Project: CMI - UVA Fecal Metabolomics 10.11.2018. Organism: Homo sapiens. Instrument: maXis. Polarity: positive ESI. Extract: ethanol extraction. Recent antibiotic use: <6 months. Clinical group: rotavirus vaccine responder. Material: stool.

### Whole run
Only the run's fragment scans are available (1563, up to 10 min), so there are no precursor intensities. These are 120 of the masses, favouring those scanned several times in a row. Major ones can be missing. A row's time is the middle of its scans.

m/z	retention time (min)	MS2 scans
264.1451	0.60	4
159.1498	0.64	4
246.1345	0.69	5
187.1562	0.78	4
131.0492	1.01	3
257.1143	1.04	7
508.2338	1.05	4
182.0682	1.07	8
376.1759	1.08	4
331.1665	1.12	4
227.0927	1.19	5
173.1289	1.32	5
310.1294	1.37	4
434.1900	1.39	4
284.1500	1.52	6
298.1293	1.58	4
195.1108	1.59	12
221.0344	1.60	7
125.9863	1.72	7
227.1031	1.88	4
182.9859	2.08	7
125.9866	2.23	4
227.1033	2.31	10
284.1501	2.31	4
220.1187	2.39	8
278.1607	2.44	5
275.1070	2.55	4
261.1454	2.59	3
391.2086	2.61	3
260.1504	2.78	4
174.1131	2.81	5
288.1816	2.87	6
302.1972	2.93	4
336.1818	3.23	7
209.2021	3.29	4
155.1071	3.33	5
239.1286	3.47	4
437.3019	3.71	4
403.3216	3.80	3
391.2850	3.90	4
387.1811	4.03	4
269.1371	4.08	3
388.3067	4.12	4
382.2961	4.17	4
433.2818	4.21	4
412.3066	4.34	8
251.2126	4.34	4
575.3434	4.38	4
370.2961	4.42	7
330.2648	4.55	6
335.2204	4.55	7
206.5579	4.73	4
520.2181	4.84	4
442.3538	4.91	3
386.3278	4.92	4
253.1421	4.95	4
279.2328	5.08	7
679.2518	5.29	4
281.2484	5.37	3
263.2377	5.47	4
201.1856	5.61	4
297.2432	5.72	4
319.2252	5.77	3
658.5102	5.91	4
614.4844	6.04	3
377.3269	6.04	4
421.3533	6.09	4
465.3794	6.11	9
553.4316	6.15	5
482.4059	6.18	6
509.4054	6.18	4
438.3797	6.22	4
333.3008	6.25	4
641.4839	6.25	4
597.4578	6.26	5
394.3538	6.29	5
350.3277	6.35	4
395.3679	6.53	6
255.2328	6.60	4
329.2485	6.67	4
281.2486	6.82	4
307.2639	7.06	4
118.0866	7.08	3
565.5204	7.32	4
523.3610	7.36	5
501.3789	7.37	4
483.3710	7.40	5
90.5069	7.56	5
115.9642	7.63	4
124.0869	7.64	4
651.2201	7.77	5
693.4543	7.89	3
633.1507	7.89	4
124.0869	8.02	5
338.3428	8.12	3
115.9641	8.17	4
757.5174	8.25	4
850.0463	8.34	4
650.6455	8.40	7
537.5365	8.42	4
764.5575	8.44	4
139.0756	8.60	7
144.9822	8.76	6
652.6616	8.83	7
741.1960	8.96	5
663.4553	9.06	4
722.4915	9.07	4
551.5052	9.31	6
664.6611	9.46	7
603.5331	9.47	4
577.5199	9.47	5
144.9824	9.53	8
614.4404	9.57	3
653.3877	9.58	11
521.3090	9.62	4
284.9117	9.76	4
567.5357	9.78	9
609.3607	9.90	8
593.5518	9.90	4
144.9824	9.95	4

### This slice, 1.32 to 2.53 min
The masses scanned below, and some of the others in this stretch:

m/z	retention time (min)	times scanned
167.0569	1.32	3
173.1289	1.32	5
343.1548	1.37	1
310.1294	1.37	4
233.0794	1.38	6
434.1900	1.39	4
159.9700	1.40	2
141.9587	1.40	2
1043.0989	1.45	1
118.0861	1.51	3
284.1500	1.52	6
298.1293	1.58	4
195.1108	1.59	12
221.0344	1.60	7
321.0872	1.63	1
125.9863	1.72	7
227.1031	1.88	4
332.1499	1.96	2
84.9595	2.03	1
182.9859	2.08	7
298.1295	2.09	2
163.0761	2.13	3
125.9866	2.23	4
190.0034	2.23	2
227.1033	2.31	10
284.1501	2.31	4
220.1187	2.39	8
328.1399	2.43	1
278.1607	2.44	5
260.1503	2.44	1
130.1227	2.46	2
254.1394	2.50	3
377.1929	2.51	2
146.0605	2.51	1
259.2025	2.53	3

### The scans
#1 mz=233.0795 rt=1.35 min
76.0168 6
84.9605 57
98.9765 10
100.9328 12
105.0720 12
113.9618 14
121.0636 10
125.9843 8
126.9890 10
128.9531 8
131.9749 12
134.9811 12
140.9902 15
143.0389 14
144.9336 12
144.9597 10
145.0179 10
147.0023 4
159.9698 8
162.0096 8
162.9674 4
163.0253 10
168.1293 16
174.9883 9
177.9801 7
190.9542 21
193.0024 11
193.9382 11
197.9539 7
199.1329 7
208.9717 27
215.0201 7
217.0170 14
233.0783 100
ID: Composition C11H14NaO4+; not identified further. This ion alone may not settle the call. Some main peaks are unassigned, so the spectrum may be mixed.

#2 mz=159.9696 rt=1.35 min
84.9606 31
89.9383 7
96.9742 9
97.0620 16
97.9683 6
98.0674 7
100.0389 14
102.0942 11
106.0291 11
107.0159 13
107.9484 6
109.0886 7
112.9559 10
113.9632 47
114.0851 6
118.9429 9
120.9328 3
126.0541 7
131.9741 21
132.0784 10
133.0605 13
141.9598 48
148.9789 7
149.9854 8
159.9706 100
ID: Ion formula probably C4H2NO4S+. This scan alone may not settle the call.

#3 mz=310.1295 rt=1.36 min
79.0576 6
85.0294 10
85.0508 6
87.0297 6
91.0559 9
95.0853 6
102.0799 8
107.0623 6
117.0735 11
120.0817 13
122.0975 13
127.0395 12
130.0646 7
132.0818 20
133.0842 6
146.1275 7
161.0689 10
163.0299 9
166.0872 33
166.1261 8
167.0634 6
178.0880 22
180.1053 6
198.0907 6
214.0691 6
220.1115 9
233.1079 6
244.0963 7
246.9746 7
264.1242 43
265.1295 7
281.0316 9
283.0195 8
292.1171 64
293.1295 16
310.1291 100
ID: Ion formula probably C15H20NO6+. (p = 0.83).
Peak assignments: m/z 85.0294 C4H5O2+ | m/z 95.0853 C7H11+ | m/z 120.0817 C8H10N+ | m/z 122.0975 C8H12N+ | m/z 127.0395 C6H7O3+ | m/z 130.0646 C9H8N+ | m/z 132.0818 C9H10N+ | m/z 166.0872 C9H12NO2+ | m/z 198.0907 C13H12NO+ | m/z 244.0963 C14H14NO3+ | m/z 264.1242 C14H18NO4+ | m/z 292.1171 C15H18NO5+ | m/z 310.1291 C15H20NO6+ precursor

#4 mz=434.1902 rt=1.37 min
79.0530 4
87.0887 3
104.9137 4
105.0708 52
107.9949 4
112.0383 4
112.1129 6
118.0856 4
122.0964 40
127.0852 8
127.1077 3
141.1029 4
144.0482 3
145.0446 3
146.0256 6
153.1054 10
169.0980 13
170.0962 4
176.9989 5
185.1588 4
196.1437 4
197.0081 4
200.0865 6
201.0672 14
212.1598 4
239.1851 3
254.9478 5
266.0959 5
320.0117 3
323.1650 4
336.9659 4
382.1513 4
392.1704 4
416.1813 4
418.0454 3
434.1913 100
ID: Small ions: 170.0962 C12H12N+, 141.1029 C7H13N2O+, 122.0964 C8H12N+, 112.1129 C7H14N+.

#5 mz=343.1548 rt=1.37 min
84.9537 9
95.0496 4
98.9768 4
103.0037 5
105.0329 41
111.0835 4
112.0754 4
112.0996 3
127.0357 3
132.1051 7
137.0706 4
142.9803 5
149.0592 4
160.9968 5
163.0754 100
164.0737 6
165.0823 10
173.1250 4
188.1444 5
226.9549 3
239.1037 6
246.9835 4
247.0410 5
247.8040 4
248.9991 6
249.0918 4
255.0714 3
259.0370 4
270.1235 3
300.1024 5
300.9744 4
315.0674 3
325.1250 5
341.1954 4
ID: Likely Di(propylene glycol) dibenzoate, CC(COCC(C)OC(=O)c1ccccc1)OC(=O)c1ccccc1 or a close isomer (C20H22O5, [M+H]+). (p = 0.74).
Peak assignments: m/z 105.0329 C7H5O+ | m/z 163.0754 C10H11O2+ | m/z 249.0918 C17H13O2+
Ranked candidates for C20H22O5 [M+H]+: 0.48 Di(propylene glycol) dibenzoate, CC(COCC(C)OC(=O)c1ccccc1)OC(=O)c1ccccc1 | 0.08 2-(2-benzoyloxypropoxy)propyl benzoate, CC(COC(=O)c1ccccc1)OCC(C)OC(=O)c1ccccc1 | 0.07 3-(3-benzoyloxypropoxy)propyl benzoate, O=C(OCCCOCCCOC(=O)c1ccccc1)c1ccccc1 | 0.03 3-(2-benzoyloxypropoxy)propyl benzoate, CC(COCCCOC(=O)c1ccccc1)OC(=O)c1ccccc1 | 0.34 other

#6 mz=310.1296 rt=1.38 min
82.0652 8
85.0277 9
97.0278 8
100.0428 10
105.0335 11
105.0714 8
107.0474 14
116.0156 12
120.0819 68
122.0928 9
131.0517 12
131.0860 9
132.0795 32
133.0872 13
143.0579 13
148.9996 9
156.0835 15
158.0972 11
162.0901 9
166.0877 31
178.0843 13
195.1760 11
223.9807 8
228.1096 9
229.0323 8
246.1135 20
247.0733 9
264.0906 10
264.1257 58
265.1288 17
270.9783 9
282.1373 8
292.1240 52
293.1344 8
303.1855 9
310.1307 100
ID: Ion formula probably C15H20NO6+.

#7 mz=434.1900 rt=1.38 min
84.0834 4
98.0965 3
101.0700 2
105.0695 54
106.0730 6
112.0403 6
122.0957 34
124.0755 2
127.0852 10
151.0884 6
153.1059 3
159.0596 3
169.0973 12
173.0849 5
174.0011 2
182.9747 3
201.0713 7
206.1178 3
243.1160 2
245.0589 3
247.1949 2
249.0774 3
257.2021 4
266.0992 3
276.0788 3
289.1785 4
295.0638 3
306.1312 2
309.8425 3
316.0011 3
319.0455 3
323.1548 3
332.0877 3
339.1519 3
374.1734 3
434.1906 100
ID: Small ions: 169.0973 C8H13N2O2+, 105.0695 C8H9+, 98.0965 C6H12N+.

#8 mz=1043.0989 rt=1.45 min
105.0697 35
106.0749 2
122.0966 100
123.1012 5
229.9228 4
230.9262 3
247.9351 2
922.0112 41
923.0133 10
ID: Small ions: 122.0966 C8H12N+, 105.0697 C8H9+.

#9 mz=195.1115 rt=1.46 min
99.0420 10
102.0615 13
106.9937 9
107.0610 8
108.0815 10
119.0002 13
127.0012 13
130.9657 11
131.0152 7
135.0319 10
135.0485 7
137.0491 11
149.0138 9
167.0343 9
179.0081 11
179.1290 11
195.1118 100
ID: Ion formula probably C8H16N2NaO2+. This ion alone may not settle the call.

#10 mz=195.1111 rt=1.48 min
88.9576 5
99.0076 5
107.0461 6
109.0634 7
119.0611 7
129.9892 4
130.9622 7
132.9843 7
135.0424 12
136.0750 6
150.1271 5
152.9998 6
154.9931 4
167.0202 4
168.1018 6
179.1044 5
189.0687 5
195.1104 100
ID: Composition C8H16N2NaO2+; not identified further. This ion alone may not settle the call.

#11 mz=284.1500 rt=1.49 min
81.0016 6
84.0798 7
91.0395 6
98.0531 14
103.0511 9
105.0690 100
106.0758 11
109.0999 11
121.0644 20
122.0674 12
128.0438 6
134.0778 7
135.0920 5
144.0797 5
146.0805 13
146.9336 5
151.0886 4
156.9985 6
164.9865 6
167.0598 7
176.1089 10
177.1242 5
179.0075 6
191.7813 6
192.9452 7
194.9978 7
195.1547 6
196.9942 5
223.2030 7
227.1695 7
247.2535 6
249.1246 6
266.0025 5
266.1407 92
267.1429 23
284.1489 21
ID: Tentatively 3,4,5,6-tetrahydroxy-2-(2-phenylethylamino)hexanal, O=CC(NCCc1ccccc1)C(O)C(O)C(O)CO (C14H21NO5, [M+H]+).

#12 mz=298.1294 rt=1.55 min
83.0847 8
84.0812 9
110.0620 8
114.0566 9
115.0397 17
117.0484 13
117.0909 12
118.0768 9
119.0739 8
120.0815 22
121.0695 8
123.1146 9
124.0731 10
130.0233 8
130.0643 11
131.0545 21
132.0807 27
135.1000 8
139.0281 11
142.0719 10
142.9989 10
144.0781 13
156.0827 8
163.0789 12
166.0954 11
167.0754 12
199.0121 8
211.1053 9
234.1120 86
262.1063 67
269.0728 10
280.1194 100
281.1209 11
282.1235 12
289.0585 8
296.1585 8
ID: Composition C14H20NO6+; not identified further. (p = 0.99).
Peak assignments: m/z 83.0847 C6H11+ | m/z 84.0812 C5H10N+ | m/z 115.0397 C5H7O3+ | m/z 117.0909 C6H13O2+ | m/z 120.0815 C8H10N+ | m/z 132.0807 C9H10N+ | m/z 234.1120 C13H16NO3+ | m/z 280.1194 C14H18NO5+

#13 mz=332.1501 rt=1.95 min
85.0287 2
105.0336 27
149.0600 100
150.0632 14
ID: Composition C18H22NO5+; not identified further. This ion alone may not settle the call. (p = 0.93).
Peak assignments: m/z 105.0336 C7H5O+ | m/z 149.0600 C9H9O2+

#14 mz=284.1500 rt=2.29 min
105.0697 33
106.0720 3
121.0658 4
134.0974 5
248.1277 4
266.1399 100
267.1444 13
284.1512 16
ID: C14H22NO5+; most likely C14H21NO5 as [M+H]+. No structure assigned. (p = 0.99).
Peak assignments: m/z 105.0697 C8H9+ | m/z 121.0658 C8H9O+ | m/z 134.0974 C9H12N+ | m/z 248.1277 C14H18NO3+ | m/z 266.1399 C14H20NO4+ | m/z 284.1512 C14H22NO5+ precursor
Ranked candidates for C14H21NO5 [M+H]+: 0.14 3,4,5,6-tetrahydroxy-2-(2-phenylethylamino)hexanal, O=CC(NCCc1ccccc1)C(O)C(O)C(O)CO | 0.05 OCC1OC(O)(CNCCc2ccccc2)C(O)C1O (in silico) | 0.05 OC1COC(O)(CNCCc2ccccc2)C(O)C1O (in silico) | 0.03 OCC1(O)OC(CNCCc2ccccc2)C(O)C1O | 0.73 other

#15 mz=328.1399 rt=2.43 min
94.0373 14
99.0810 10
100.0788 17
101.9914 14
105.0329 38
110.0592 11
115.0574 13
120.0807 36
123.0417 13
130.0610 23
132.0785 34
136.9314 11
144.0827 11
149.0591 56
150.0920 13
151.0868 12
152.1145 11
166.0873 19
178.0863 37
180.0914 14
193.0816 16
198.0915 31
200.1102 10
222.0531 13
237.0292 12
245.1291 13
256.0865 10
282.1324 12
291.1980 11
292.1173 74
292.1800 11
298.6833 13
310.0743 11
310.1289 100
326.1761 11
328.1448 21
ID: Composition C15H22NO7+; not identified further. (p = 0.98).
Peak assignments: m/z 99.0810 C6H11O+ | m/z 105.0329 C7H5O+ | m/z 110.0592 C6H8NO+ | m/z 120.0807 C8H10N+ | m/z 149.0591 C9H9O2+ | m/z 150.0920 C9H12NO+ | m/z 166.0873 C9H12NO2+ | m/z 178.0863 C10H12NO2+ | m/z 198.0915 C13H12NO+ | m/z 222.0531 C11H10O5+• | m/z 292.1173 C15H18NO5+ | m/z 310.1289 C15H20NO6+

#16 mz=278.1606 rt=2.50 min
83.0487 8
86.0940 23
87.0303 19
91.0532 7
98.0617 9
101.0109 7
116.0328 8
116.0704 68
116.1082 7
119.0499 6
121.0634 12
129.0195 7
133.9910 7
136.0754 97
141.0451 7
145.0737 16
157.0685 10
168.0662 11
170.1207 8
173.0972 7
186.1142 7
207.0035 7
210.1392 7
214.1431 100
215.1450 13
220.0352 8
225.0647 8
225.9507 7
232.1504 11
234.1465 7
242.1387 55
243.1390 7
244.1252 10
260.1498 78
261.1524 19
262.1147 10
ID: C12H24NO6+; most likely C12H23NO6 as [M+H]+. No structure assigned. (p = 0.90).
Peak assignments: m/z 83.0487 C5H7O+ | m/z 116.0704 C5H10NO2+ | m/z 119.0499 C8H7O+ | m/z 136.0754 C8H10NO+ | m/z 214.1431 C11H20NO3+ | m/z 242.1387 C12H20NO4+ | m/z 260.1498 C12H22NO5+

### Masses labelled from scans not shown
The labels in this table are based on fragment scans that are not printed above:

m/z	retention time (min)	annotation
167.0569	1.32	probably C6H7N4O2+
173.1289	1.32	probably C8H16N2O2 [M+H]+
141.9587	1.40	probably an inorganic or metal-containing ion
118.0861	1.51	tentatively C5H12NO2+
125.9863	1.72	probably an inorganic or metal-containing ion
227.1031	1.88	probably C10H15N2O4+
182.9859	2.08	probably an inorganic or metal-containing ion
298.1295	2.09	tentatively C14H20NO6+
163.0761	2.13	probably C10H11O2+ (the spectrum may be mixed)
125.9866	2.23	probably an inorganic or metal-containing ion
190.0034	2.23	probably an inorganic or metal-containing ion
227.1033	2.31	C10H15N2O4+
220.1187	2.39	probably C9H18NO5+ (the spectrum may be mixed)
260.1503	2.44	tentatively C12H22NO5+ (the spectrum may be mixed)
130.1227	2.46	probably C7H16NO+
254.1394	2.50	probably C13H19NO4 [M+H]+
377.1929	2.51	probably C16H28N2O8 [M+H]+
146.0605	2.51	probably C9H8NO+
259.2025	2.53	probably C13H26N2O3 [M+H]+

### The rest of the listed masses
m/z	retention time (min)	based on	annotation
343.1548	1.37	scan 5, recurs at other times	likely Di(propylene glycol) dibenzoate or an isomer, C20H22O5 [M+H]+, usually a lab contaminant (perhaps background, or a peak's tail)
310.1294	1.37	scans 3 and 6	tentatively C15H20NO6+
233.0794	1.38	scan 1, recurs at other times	probably C11H14NaO4+ (the spectrum may be mixed) (perhaps background, or a peak's tail)
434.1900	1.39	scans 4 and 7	not assigned
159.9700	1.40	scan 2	tentatively C4H2NO4S+
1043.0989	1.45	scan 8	not assigned
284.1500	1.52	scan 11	tentatively 3,4,5,6-tetrahydroxy-2-(2-phenylethylamino)hexanal, C14H21NO5 [M+H]+
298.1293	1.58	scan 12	C14H20NO6+
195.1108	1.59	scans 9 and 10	tentatively C8H16N2NaO2+
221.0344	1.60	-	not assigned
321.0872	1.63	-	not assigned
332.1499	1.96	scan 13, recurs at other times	probably C18H22NO5+ (perhaps background, or a peak's tail)
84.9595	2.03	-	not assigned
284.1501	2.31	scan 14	probably C14H21NO5 [M+H]+
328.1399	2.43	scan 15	C15H22NO7+
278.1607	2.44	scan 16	probably C12H23NO6 [M+H]+